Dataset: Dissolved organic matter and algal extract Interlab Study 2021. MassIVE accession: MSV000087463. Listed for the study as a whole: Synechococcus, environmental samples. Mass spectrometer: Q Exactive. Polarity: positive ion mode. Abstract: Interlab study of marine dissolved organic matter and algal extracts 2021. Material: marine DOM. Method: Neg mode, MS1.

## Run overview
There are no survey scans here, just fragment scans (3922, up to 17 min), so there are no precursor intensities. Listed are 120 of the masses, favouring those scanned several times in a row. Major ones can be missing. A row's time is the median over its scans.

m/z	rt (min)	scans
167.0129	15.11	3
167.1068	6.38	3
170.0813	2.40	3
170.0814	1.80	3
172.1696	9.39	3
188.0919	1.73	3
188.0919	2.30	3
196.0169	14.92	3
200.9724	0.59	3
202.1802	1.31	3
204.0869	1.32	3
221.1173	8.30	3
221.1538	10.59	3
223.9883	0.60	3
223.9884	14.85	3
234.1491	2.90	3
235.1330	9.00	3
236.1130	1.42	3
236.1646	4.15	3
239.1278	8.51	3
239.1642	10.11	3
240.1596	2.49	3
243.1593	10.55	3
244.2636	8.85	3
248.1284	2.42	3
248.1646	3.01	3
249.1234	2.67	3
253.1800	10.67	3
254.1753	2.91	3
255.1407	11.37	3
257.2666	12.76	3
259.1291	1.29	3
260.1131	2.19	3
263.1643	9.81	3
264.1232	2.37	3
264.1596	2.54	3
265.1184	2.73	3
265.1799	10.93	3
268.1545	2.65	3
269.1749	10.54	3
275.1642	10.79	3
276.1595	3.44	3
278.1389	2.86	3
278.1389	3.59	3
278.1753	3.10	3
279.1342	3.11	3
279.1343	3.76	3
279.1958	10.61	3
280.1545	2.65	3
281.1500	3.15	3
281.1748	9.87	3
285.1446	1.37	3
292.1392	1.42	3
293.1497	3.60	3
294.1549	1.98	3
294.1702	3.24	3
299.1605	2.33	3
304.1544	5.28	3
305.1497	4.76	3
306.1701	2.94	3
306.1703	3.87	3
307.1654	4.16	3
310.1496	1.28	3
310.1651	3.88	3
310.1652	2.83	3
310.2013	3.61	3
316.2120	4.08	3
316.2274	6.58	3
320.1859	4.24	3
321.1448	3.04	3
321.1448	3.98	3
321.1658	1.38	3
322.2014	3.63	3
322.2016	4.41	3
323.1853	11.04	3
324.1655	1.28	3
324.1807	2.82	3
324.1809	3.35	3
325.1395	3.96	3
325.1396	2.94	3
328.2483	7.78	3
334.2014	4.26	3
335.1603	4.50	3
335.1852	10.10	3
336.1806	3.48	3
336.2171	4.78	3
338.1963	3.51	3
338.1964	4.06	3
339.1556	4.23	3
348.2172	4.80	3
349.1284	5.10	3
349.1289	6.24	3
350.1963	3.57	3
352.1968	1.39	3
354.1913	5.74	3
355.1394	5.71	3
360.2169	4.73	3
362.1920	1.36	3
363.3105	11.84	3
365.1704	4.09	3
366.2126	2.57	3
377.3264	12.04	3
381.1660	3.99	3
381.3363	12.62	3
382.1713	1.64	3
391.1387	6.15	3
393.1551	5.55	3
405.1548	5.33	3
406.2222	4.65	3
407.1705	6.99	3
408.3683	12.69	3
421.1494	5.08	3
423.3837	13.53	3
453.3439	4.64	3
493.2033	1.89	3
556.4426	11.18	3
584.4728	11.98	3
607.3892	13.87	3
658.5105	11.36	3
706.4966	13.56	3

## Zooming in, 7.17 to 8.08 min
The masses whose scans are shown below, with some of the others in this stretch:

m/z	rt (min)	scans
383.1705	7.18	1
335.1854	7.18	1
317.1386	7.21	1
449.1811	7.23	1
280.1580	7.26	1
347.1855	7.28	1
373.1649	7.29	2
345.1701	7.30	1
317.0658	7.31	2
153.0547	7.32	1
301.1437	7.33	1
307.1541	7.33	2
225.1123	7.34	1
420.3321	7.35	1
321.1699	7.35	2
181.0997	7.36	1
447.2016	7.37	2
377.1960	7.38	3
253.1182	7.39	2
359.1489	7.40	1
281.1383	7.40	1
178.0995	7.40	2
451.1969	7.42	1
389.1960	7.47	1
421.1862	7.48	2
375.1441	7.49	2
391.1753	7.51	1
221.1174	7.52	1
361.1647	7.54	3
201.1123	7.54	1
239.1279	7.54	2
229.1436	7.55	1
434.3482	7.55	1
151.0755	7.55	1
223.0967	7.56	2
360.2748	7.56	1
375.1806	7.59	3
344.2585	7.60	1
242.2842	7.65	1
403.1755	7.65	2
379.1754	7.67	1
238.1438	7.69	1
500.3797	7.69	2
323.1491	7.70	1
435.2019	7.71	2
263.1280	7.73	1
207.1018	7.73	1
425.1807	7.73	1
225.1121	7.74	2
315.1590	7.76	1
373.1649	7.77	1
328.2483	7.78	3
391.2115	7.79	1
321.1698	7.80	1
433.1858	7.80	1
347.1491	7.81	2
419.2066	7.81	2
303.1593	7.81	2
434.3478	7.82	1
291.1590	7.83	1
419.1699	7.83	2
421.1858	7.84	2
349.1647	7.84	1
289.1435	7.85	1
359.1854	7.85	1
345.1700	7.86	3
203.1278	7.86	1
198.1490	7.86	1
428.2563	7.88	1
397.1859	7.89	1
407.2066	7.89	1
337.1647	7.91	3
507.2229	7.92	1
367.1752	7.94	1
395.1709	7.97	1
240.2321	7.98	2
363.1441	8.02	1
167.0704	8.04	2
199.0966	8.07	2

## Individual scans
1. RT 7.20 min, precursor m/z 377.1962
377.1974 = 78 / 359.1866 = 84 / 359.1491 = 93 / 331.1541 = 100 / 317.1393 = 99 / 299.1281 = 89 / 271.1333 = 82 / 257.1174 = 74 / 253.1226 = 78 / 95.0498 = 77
Likely formula C21H28O6 ([M+H]+, ion C21H29O6+).
Fragment ions:
  m/z 95.0498 C6H7O+
  m/z 257.1174 C16H17O3+
  m/z 271.1333 C17H19O3+
  m/z 299.1281 C18H19O4+
  m/z 317.1393 C18H21O5+
  m/z 331.1541 C19H23O5+
  m/z 359.1866 C21H27O5+
  m/z 377.1974 precursor

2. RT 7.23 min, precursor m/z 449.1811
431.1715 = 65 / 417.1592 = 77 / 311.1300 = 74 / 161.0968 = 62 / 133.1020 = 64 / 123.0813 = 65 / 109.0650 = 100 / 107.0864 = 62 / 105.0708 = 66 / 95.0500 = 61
Likely formula C23H28O9 ([M+H]+, ion C23H29O9+).
Fragment ions:
  m/z 95.0500 C6H7O+
  m/z 105.0708 C8H9+
  m/z 107.0864 C8H11+
  m/z 109.0650 C7H9O+
  m/z 161.0968 C11H13O+
  m/z 431.1715 C23H27O8+

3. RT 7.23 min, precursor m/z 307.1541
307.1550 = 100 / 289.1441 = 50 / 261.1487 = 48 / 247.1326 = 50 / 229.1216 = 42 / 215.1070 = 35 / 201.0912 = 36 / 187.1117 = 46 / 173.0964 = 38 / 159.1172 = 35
Likely formula C17H22O5 ([M+H]+, ion C17H23O5+).
Fragment ions:
  m/z 159.1172 C12H15+
  m/z 173.0964 C12H13O+
  m/z 187.1117 C13H15O+
  m/z 201.0912 C13H13O2+
  m/z 215.1070 C14H15O2+
  m/z 261.1487 C16H21O3+
  m/z 289.1441 C17H21O4+
  m/z 307.1550 precursor

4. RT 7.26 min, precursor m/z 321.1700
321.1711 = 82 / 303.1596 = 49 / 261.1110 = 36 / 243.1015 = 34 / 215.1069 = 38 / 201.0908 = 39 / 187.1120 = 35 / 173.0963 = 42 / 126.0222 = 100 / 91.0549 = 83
Likely formula C18H24O5 ([M+H]+, ion C18H25O5+).
Fragment ions:
  m/z 91.0549 C7H7+
  m/z 173.0963 C12H13O+
  m/z 187.1120 C13H15O+
  m/z 201.0908 C13H13O2+
  m/z 215.1069 C14H15O2+
  m/z 243.1015 C15H15O3+
  m/z 303.1596 C18H23O4+
  m/z 321.1711 precursor

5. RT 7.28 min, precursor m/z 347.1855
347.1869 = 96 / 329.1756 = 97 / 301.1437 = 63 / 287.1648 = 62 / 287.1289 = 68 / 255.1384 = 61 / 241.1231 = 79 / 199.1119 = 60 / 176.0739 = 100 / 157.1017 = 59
The ion is C20H27O5+.
Fragment ions:
  m/z 157.1017 C12H13+
  m/z 199.1119 C14H15O+
  m/z 241.1231 C16H17O2+
  m/z 255.1384 C17H19O2+
  m/z 287.1289 C17H19O4+
  m/z 287.1648 C18H23O3+
  m/z 301.1437 C18H21O4+
  m/z 329.1756 C20H25O4+
  m/z 347.1869 precursor

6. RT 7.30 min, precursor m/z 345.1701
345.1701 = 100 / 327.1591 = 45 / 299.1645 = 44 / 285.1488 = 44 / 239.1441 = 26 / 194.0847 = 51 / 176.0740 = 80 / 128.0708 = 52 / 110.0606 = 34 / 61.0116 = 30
The ion is C20H25O5+.
Fragment ions:
  m/z 239.1441 C17H19O+
  m/z 285.1488 C18H21O3+
  m/z 299.1645 C19H23O3+
  m/z 327.1591 C20H23O4+
  m/z 345.1701 precursor

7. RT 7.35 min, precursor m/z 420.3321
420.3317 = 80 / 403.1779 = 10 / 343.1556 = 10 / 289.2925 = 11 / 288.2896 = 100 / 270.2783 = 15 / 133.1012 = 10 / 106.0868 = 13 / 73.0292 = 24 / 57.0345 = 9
Mass differences fit C5H8O4 to 288.2896. Candidate ion formulas, none certain: C22H46NO6+ 0.56. Under C22H46NO6+: assigned ions: 288.2896 C17H38NO2+, 73.0292 C3H5O2+, 57.0345 C3H5O+. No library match.

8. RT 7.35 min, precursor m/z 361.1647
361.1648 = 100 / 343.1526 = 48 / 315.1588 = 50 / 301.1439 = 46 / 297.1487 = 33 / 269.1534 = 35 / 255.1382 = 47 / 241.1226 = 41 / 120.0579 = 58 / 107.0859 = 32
Likely formula C20H24O6 ([M+H]+, ion C20H25O6+).
Fragment ions:
  m/z 107.0859 C8H11+
  m/z 120.0579 C8H8O+•
  m/z 241.1226 C16H17O2+
  m/z 255.1382 C17H19O2+
  m/z 297.1487 C19H21O3+
  m/z 301.1439 C18H21O4+
  m/z 361.1648 precursor

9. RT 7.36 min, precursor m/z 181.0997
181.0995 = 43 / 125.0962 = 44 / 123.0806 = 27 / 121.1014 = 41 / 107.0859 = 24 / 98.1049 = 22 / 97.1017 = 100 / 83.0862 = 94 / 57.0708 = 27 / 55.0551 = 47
Low-mass fragments fit 107.0859 C8H11+, 83.0862 C6H11+. Formula: undetermined. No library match.

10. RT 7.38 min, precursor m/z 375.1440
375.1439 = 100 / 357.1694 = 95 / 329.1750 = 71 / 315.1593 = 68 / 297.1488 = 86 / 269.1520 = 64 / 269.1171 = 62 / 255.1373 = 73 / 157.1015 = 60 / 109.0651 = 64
Likely formula C20H22O7 ([M+H]+, ion C20H23O7+).
Fragment ions:
  m/z 109.0651 C7H9O+
  m/z 157.1015 C12H13+
  m/z 269.1171 C17H17O3+
  m/z 297.1488 C19H21O3+
  m/z 375.1439 precursor

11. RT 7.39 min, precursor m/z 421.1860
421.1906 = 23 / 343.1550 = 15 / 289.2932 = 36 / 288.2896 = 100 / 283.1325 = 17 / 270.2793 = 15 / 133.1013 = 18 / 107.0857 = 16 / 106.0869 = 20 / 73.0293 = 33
Likely formula C22H28O8 ([M+H]+, ion C22H29O8+).
Fragment ions:
  m/z 73.0293 C3H5O2+
  m/z 107.0857 C8H11+
  m/z 343.1550 C20H23O5+
  m/z 421.1906 precursor

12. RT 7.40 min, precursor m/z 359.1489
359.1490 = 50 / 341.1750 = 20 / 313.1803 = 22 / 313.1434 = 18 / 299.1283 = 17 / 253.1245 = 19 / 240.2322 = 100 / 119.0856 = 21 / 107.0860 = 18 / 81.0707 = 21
The ion is C20H23O6+.
Fragment ions:
  m/z 81.0707 C6H9+
  m/z 107.0860 C8H11+
  m/z 119.0856 C9H11+
  m/z 299.1283 C18H19O4+
  m/z 313.1434 C19H21O4+
  m/z 359.1490 precursor

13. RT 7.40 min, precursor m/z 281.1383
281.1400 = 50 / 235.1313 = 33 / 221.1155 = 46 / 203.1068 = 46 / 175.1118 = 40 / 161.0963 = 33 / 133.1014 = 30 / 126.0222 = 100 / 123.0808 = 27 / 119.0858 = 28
The ion is C15H21O5+.
Fragment ions:
  m/z 119.0858 C9H11+
  m/z 161.0963 C11H13O+
  m/z 175.1118 C12H15O+
  m/z 203.1068 C13H15O2+
  m/z 281.1400 precursor

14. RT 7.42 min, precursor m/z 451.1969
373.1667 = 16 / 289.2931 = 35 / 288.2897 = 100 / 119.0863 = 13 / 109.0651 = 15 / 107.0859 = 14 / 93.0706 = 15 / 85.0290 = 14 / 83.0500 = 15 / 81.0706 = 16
Likely formula C23H30O9 ([M+H]+, ion C23H31O9+).
Fragment ions:
  m/z 81.0706 C6H9+
  m/z 83.0500 C5H7O+
  m/z 85.0290 C4H5O2+
  m/z 93.0706 C7H9+
  m/z 107.0859 C8H11+
  m/z 109.0651 C7H9O+
  m/z 119.0863 C9H11+
  m/z 373.1667 C21H25O6+

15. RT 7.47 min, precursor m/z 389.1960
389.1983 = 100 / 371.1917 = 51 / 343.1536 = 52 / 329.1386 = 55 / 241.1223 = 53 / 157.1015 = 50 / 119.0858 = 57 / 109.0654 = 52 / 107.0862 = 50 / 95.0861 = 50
Likely formula C22H28O6 ([M+H]+, ion C22H29O6+).
Fragment ions:
  m/z 95.0861 C7H11+
  m/z 107.0862 C8H11+
  m/z 109.0654 C7H9O+
  m/z 119.0858 C9H11+
  m/z 157.1015 C12H13+
  m/z 241.1223 C16H17O2+
  m/z 329.1386 C19H21O5+
  m/z 389.1983 precursor

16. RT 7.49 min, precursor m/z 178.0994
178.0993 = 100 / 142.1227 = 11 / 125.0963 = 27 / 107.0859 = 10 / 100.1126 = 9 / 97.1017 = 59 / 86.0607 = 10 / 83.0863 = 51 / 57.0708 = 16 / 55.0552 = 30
Likely formula C8H16ClNO ([M+H]+, ion C8H17ClNO+).
Chance of each structure for C8H16ClNO [M+H]+:
  8-chlorooctanamide, NC(=O)CCCCCCCCl (34%)
  3-chlorooctanamide, CCCCCC(Cl)CC(N)=O (6%)
  something else (60%)
Fragment ions:
  m/z 55.0552 C4H7+
  m/z 57.0708 C4H9+
  m/z 83.0863 C6H11+
  m/z 86.0607 C4H8NO+
  m/z 97.1017 C7H13+
  m/z 100.1126 C6H14N+
  m/z 142.1227 C8H16NO+
  m/z 178.0993 precursor

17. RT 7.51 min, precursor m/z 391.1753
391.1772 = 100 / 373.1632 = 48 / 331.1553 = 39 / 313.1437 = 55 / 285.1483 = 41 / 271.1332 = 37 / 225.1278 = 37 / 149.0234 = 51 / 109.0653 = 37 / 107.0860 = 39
Likely formula C21H26O7 ([M+H]+, ion C21H27O7+).
Fragment ions:
  m/z 107.0860 C8H11+
  m/z 109.0653 C7H9O+
  m/z 149.0234 C8H5O3+
  m/z 225.1278 C16H17O+
  m/z 271.1332 C17H19O3+
  m/z 313.1437 C19H21O4+
  m/z 331.1553 C19H23O5+
  m/z 391.1772 precursor

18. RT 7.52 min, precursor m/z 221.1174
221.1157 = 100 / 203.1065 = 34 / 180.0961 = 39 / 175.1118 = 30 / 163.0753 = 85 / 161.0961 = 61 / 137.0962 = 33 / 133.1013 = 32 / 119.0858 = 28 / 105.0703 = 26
Mass differences fit H2O to 203.1065, CH2O2 to 175.1118, C2H4O2 to 161.0961. Low-mass fragments fit 137.0962 C9H13O+, 119.0858 C9H11+, 105.0703 C8H9+. Formula: undetermined. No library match.

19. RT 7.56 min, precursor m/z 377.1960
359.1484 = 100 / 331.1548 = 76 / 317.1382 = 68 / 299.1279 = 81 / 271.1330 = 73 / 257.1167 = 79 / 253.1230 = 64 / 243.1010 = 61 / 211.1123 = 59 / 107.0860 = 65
Likely formula C21H28O6 ([M+H]+, ion C21H29O6+).
Fragment ions:
  m/z 107.0860 C8H11+
  m/z 211.1123 C15H15O+
  m/z 271.1330 C17H19O3+
  m/z 299.1279 C18H19O4+
  m/z 317.1382 C18H21O5+
  m/z 331.1548 C19H23O5+

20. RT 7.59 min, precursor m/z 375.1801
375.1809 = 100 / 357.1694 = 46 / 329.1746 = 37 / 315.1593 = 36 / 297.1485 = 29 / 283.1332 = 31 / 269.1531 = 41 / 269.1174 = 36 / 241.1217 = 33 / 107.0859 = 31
The ion is C21H27O6+.
Fragment ions:
  m/z 107.0859 C8H11+
  m/z 269.1174 C17H17O3+
  m/z 283.1332 C18H19O3+
  m/z 297.1485 C19H21O3+
  m/z 315.1593 C19H23O4+
  m/z 375.1809 precursor

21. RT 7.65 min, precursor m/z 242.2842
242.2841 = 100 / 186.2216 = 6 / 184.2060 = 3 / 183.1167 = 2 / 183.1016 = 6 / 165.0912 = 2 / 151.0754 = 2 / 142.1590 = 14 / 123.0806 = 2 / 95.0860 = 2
Tentatively Tetrabutylammonium, CCCC[N+](CCCC)(CCCC)CCCC or a related isomer (C16H36N, [M]+).
Chance of each structure for C16H36N [M]+:
  Tetrabutylammonium, CCCC[N+](CCCC)(CCCC)CCCC (18%)
  something else (82%)
Fragment ions:
  m/z 142.1590 C9H20N+
  m/z 184.2060 C12H26N+
  m/z 186.2216 C12H28N+
  m/z 242.2841 precursor

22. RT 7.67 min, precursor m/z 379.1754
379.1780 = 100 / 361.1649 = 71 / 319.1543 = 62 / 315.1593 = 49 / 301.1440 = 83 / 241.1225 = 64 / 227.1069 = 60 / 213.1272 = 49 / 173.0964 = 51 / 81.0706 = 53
Likely formula C20H26O7 ([M+H]+, ion C20H27O7+).
Chance of each structure for C20H26O7 [M+H]+:
  COC(=O)CC1OC(=O)C=C2C3(C)CCCC(C)(C(C)=O)C3C(O)C3OC213 (22%)
  CC1COC2CC34C5CC(C(C)(C)C)C36CC(=O)OC6OC4(C(=O)O5)C12O (4%)
  COC1C2OC(=O)C(C2C(C)C)C2C3OC3C3(CC(C(C)=O)C(=O)O3)C12C (in silico) (4%)
  something else (70%)
Fragment ions:
  m/z 81.0706 C6H9+
  m/z 173.0964 C12H13O+
  m/z 213.1272 C15H17O+
  m/z 227.1069 C15H15O2+
  m/z 241.1225 C16H17O2+
  m/z 301.1440 C18H21O4+
  m/z 315.1593 C19H23O4+
  m/z 319.1543 C18H23O5+
  m/z 361.1649 C20H25O6+
  m/z 379.1780 precursor

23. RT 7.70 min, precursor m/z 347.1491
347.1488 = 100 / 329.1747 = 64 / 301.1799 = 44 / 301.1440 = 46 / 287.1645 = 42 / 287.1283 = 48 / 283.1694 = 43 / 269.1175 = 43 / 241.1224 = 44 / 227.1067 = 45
The ion is C19H23O6+.
Fragment ions:
  m/z 227.1067 C15H15O2+
  m/z 241.1224 C16H17O2+
  m/z 269.1175 C17H17O3+
  m/z 287.1283 C17H19O4+
  m/z 301.1440 C18H21O4+
  m/z 347.1488 precursor

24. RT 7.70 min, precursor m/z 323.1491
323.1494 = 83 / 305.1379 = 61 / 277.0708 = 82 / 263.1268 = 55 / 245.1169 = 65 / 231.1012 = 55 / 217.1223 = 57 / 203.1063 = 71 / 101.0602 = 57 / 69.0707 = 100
Likely formula C17H22O6 ([M+H]+, ion C17H23O6+).
Fragment ions:
  m/z 69.0707 C5H9+
  m/z 101.0602 C5H9O2+
  m/z 217.1223 C14H17O2+
  m/z 323.1494 precursor

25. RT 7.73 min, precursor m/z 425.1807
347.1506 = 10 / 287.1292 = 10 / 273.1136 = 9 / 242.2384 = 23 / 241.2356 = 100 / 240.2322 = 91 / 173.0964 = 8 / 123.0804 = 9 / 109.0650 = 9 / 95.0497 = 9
Likely formula C21H28O9 ([M+H]+, ion C21H29O9+). Much of the strong signal is not assigned to this ion.

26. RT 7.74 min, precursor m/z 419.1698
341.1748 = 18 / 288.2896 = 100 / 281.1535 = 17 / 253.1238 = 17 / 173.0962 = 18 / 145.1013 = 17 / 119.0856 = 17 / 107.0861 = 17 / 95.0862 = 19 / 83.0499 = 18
Likely formula C22H26O8 ([M+H]+, ion C22H27O8+).
Fragment ions:
  m/z 83.0499 C5H7O+
  m/z 95.0862 C7H11+
  m/z 107.0861 C8H11+
  m/z 119.0856 C9H11+
  m/z 145.1013 C11H13+
  m/z 173.0962 C12H13O+
  m/z 253.1238 C17H17O2+
  m/z 281.1535 C19H21O2+
  m/z 341.1748 C21H25O4+

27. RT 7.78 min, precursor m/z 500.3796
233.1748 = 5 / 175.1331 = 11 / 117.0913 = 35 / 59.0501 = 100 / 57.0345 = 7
[M+NH4]+ of C24H50O9; best candidate, uncertain: PPG (8), CC(O)COC(C)COC(C)COC(C)COC(C)COC(C)COC(C)COC(C)CO.
Chance of each structure for C24H50O9 [M+NH4]+:
  PPG (8), CC(O)COC(C)COC(C)COC(C)COC(C)COC(C)COC(C)COC(C)CO (69%)
  CC(O)COC(C)COC(C)COC(C)COCC(C)OCC(C)OCC(C)OCC(C)O (6%)
  something else (25%)
Fragment ions:
  m/z 57.0345 C3H5O+
  m/z 59.0501 C3H7O+
  m/z 117.0913 C6H13O2+
  m/z 175.1331 C9H19O3+
  m/z 233.1748 C12H25O4+

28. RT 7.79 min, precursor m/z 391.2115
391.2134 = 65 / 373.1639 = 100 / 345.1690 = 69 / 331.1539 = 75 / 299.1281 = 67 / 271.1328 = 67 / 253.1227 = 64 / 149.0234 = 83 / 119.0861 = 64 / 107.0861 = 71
Best ion formula, uncertain: C22H31O6+.
Fragment ions:
  m/z 107.0861 C8H11+
  m/z 119.0861 C9H11+
  m/z 149.0234 C8H5O3+
  m/z 271.1328 C17H19O3+
  m/z 331.1539 C19H23O5+
  m/z 391.2134 precursor

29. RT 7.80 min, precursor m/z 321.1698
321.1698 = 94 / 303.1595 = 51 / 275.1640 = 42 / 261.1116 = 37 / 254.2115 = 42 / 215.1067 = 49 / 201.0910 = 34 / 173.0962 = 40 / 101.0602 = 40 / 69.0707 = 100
Likely formula C18H24O5 ([M+H]+, ion C18H25O5+).
Fragment ions:
  m/z 69.0707 C5H9+
  m/z 101.0602 C5H9O2+
  m/z 173.0962 C12H13O+
  m/z 201.0910 C13H13O2+
  m/z 215.1067 C14H15O2+
  m/z 303.1595 C18H23O4+
  m/z 321.1698 precursor

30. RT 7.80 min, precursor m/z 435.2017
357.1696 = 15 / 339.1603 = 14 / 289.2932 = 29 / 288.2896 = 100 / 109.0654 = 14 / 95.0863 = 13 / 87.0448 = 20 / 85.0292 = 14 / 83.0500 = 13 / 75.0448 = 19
Likely formula C23H30O8 ([M+H]+, ion C23H31O8+).
Fragment ions:
  m/z 75.0448 C3H7O2+
  m/z 83.0500 C5H7O+
  m/z 85.0292 C4H5O2+
  m/z 87.0448 C4H7O2+
  m/z 95.0863 C7H11+
  m/z 109.0654 C7H9O+
  m/z 339.1603 C21H23O4+
  m/z 357.1696 C21H25O5+

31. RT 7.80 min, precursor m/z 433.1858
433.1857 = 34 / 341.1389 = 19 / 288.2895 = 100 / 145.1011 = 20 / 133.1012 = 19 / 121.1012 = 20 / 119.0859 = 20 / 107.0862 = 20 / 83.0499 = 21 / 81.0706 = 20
Likely formula C23H28O8 ([M+H]+, ion C23H29O8+).
Fragment ions:
  m/z 81.0706 C6H9+
  m/z 83.0499 C5H7O+
  m/z 107.0862 C8H11+
  m/z 119.0859 C9H11+
  m/z 145.1011 C11H13+
  m/z 341.1389 C20H21O5+
  m/z 433.1857 precursor

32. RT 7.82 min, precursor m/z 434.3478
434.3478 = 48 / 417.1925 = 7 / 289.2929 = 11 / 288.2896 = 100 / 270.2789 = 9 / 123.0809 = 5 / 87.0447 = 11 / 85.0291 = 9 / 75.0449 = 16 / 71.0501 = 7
The ion is C23H48NO6+.

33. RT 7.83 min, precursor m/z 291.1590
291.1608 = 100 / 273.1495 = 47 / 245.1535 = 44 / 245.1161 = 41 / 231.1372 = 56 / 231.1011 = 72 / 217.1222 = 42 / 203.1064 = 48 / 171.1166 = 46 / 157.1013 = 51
The ion is C17H23O4+.
Fragment ions:
  m/z 157.1013 C12H13+
  m/z 171.1166 C13H15+
  m/z 203.1064 C13H15O2+
  m/z 217.1222 C14H17O2+
  m/z 245.1535 C16H21O2+
  m/z 273.1495 C17H21O3+
  m/z 291.1608 precursor

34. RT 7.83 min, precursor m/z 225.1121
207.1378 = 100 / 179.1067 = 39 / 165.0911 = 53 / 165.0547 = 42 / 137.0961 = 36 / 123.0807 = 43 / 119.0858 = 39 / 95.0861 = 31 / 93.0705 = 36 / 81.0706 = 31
Likely formula C12H16O4 ([M+H]+, ion C12H17O4+).
Fragment ions:
  m/z 81.0706 C6H9+
  m/z 93.0705 C7H9+
  m/z 95.0861 C7H11+
  m/z 119.0858 C9H11+
  m/z 137.0961 C9H13O+
  m/z 165.0547 C9H9O3+
  m/z 165.0911 C10H13O2+
  m/z 179.1067 C11H15O2+

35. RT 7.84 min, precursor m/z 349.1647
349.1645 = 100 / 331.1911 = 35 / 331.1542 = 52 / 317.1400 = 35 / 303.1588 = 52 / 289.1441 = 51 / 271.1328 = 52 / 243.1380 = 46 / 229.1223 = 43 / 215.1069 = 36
The ion is C19H25O6+.
Fragment ions:
  m/z 215.1069 C14H15O2+
  m/z 229.1223 C15H17O2+
  m/z 243.1380 C16H19O2+
  m/z 271.1328 C17H19O3+
  m/z 289.1441 C17H21O4+
  m/z 317.1400 C18H21O5+
  m/z 331.1542 C19H23O5+
  m/z 349.1645 precursor

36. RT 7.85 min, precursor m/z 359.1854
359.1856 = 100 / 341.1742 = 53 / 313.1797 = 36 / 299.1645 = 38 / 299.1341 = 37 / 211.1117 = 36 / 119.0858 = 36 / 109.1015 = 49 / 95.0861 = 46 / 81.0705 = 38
Likely formula C21H26O5 ([M+H]+, ion C21H27O5+).
Chance of each structure for C21H26O5 [M+H]+:
  COC1C23OC2CC2C4=C(CCC2(C)C3=CC2OC21C(C)C)C(=O)OC4 (8%)
  CC1CC2(C)C(CC3OC34C(=O)C(C(C)C)CC3OC324)C2=C1C(=O)OC2 (5%)
  something else (87%)
Fragment ions:
  m/z 81.0705 C6H9+
  m/z 95.0861 C7H11+
  m/z 109.1015 C8H13+
  m/z 119.0858 C9H11+
  m/z 211.1117 C15H15O+
  m/z 299.1645 C19H23O3+
  m/z 359.1856 precursor

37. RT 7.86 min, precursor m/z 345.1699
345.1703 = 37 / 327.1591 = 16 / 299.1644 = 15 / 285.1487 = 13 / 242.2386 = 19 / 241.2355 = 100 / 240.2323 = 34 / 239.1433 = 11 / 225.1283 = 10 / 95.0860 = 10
Likely formula C20H24O5 ([M+H]+, ion C20H25O5+).

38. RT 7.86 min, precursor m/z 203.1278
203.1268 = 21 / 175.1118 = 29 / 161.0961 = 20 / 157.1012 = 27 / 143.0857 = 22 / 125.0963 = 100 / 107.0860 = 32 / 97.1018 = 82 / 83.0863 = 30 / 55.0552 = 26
Tentatively COC(=O)CCCCCCCC(=O)O or a related isomer (C10H18O4, [M+H]+).
Chance of each structure for C10H18O4 [M+H]+:
  COC(=O)CCCCCCCC(=O)O (35%)
  Sebacic acid, O=C(O)CCCCCCCCC(=O)O (9%)
  something else (56%)
Fragment ions:
  m/z 55.0552 C4H7+
  m/z 83.0863 C6H11+
  m/z 97.1018 C7H13+
  m/z 107.0860 C8H11+
  m/z 125.0963 C8H13O+
  m/z 203.1268 precursor

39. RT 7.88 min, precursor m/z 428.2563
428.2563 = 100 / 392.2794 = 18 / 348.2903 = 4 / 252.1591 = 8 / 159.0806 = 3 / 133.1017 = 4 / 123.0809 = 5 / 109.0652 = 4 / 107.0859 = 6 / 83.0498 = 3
Best ion formula, uncertain: C23H39ClNO4+.
Fragment ions:
  m/z 83.0498 C5H7O+
  m/z 107.0859 C8H11+
  m/z 109.0652 C7H9O+
  m/z 159.0806 C11H11O+
  m/z 348.2903 C22H38NO2+
  m/z 392.2794 C23H38NO4+
  m/z 428.2563 precursor

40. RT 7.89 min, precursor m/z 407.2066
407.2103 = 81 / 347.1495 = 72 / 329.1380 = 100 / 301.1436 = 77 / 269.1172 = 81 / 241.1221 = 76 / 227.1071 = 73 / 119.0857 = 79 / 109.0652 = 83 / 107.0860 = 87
Likely formula C22H30O7 ([M+H]+, ion C22H31O7+).
Fragment ions:
  m/z 107.0860 C8H11+
  m/z 109.0652 C7H9O+
  m/z 119.0857 C9H11+
  m/z 227.1071 C15H15O2+
  m/z 301.1436 C18H21O4+
  m/z 347.1495 C19H23O6+
  m/z 407.2103 precursor

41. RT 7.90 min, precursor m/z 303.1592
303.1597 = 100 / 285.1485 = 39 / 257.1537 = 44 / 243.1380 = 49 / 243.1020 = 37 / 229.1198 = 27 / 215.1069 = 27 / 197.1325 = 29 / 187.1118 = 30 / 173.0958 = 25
The ion is C18H23O4+.
Fragment ions:
  m/z 173.0958 C12H13O+
  m/z 187.1118 C13H15O+
  m/z 197.1325 C15H17+
  m/z 215.1069 C14H15O2+
  m/z 243.1020 C15H15O3+
  m/z 243.1380 C16H19O2+
  m/z 257.1537 C17H21O2+
  m/z 285.1485 C18H21O3+
  m/z 303.1597 precursor

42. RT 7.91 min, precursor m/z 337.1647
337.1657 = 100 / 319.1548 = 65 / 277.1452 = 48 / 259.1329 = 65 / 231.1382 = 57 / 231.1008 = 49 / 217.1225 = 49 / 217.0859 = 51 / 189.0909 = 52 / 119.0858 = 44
Likely formula C18H24O6 ([M+H]+, ion C18H25O6+).
Fragment ions:
  m/z 119.0858 C9H11+
  m/z 189.0909 C12H13O2+
  m/z 217.0859 C13H13O3+
  m/z 217.1225 C14H17O2+
  m/z 231.1382 C15H19O2+
  m/z 259.1329 C16H19O3+
  m/z 277.1452 C16H21O4+
  m/z 319.1548 C18H23O5+
  m/z 337.1657 precursor

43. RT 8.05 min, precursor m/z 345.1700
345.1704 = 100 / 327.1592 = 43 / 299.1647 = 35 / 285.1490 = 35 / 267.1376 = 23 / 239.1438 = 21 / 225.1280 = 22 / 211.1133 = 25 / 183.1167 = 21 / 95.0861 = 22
The ion is C20H25O5+.
Fragment ions:
  m/z 95.0861 C7H11+
  m/z 183.1167 C14H15+
  m/z 211.1133 C15H15O+
  m/z 225.1280 C16H17O+
  m/z 239.1438 C17H19O+
  m/z 285.1490 C18H21O3+
  m/z 299.1647 C19H23O3+
  m/z 327.1592 C20H23O4+
  m/z 345.1704 precursor

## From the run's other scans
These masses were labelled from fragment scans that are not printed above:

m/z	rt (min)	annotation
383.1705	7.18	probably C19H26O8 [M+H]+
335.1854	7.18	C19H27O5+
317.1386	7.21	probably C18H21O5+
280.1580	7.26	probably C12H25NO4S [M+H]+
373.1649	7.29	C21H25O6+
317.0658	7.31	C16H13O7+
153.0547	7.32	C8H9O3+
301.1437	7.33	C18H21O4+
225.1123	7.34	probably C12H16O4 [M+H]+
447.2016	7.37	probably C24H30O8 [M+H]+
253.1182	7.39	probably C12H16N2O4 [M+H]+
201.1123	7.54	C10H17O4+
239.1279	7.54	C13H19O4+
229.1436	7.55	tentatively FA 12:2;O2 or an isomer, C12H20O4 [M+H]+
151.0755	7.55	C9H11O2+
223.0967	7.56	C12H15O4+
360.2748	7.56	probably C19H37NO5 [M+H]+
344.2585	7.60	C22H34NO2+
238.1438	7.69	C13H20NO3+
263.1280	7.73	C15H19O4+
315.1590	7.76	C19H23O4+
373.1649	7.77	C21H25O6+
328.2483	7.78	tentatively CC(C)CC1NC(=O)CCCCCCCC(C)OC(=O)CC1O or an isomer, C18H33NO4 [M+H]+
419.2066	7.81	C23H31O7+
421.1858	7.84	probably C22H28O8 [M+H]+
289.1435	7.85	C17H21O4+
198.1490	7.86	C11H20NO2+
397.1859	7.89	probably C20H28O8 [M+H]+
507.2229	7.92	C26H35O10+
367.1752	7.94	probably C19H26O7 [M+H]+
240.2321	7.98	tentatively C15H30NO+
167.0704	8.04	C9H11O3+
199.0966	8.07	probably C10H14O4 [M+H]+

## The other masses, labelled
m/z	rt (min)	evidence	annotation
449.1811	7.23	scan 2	probably C23H28O9 [M+H]+
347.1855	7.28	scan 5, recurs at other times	C20H27O5+ (perhaps background, or a peak's tail)
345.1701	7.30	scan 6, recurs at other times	C20H25O5+ (perhaps background, or a peak's tail)
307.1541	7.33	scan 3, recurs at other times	probably C17H22O5 [M+H]+ (perhaps background, or a peak's tail)
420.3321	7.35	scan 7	unknown
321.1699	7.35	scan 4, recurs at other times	probably C18H24O5 [M+H]+ (perhaps background, or a peak's tail)
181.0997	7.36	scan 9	unknown
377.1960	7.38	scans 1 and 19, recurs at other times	probably C21H28O6 [M+H]+ (perhaps background, or a peak's tail)
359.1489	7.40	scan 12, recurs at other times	C20H23O6+ (perhaps background, or a peak's tail)
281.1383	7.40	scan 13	C15H21O5+
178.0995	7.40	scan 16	probably C8H16ClNO [M+H]+
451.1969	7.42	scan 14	probably C23H30O9 [M+H]+
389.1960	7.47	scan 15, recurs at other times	probably C22H28O6 [M+H]+ (perhaps background, or a peak's tail)
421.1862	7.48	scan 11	probably C22H28O8 [M+H]+
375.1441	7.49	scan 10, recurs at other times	probably C20H22O7 [M+H]+ (perhaps background, or a peak's tail)
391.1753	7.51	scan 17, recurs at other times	probably C21H26O7 [M+H]+ (perhaps background, or a peak's tail)
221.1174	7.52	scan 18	unknown
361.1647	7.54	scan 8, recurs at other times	probably C20H24O6 [M+H]+ (perhaps background, or a peak's tail)
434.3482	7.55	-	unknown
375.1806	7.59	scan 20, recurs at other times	C21H27O6+ (perhaps background, or a peak's tail)
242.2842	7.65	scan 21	tentatively Tetrabutylammonium or an isomer, C16H36N [M]+, usually a lab contaminant
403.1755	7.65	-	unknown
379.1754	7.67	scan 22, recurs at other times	probably C20H26O7 [M+H]+ (perhaps background, or a peak's tail)
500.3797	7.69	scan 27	tentatively PPG (8), C24H50O9 [M+NH4]+, usually a lab contaminant
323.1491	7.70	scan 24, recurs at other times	probably C17H22O6 [M+H]+ (perhaps background, or a peak's tail)
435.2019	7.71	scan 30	probably C23H30O8 [M+H]+
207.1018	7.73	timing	probably [M+H-H2O]+ of the molecule that gives 225.1121 (C12H16O4)
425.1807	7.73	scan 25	probably C21H28O9 [M+H]+ (the spectrum may be mixed)
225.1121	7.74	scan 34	probably C12H16O4 [M+H]+
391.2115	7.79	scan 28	tentatively C22H31O6+
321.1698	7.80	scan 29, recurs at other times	probably C18H24O5 [M+H]+ (perhaps background, or a peak's tail)
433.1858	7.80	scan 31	probably C23H28O8 [M+H]+
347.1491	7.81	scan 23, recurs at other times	C19H23O6+ (perhaps background, or a peak's tail)
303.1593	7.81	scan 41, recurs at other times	C18H23O4+ (perhaps background, or a peak's tail)
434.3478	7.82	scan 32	probably C23H48NO6+
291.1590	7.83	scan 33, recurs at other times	C17H23O4+ (perhaps background, or a peak's tail)
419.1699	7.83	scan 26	probably C22H26O8 [M+H]+
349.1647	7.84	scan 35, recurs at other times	C19H25O6+ (perhaps background, or a peak's tail)
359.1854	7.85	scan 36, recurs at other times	probably C21H26O5 [M+H]+ (perhaps background, or a peak's tail)
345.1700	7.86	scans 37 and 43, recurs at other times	probably C20H24O5 [M+H]+ (perhaps background, or a peak's tail)
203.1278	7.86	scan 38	tentatively COC(=O)CCCCCCCC(=O)O or an isomer, C10H18O4 [M+H]+
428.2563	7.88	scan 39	tentatively C23H39ClNO4+
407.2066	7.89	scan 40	probably C22H30O7 [M+H]+
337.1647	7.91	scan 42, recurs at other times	probably C18H24O6 [M+H]+ (perhaps background, or a peak's tail)
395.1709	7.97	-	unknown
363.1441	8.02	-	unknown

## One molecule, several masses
- At 7.74 min, 2 masses probably come from one molecule, C12H16O4: 225.1121 [M+H]+ and 207.1018 [M+H-H2O]+.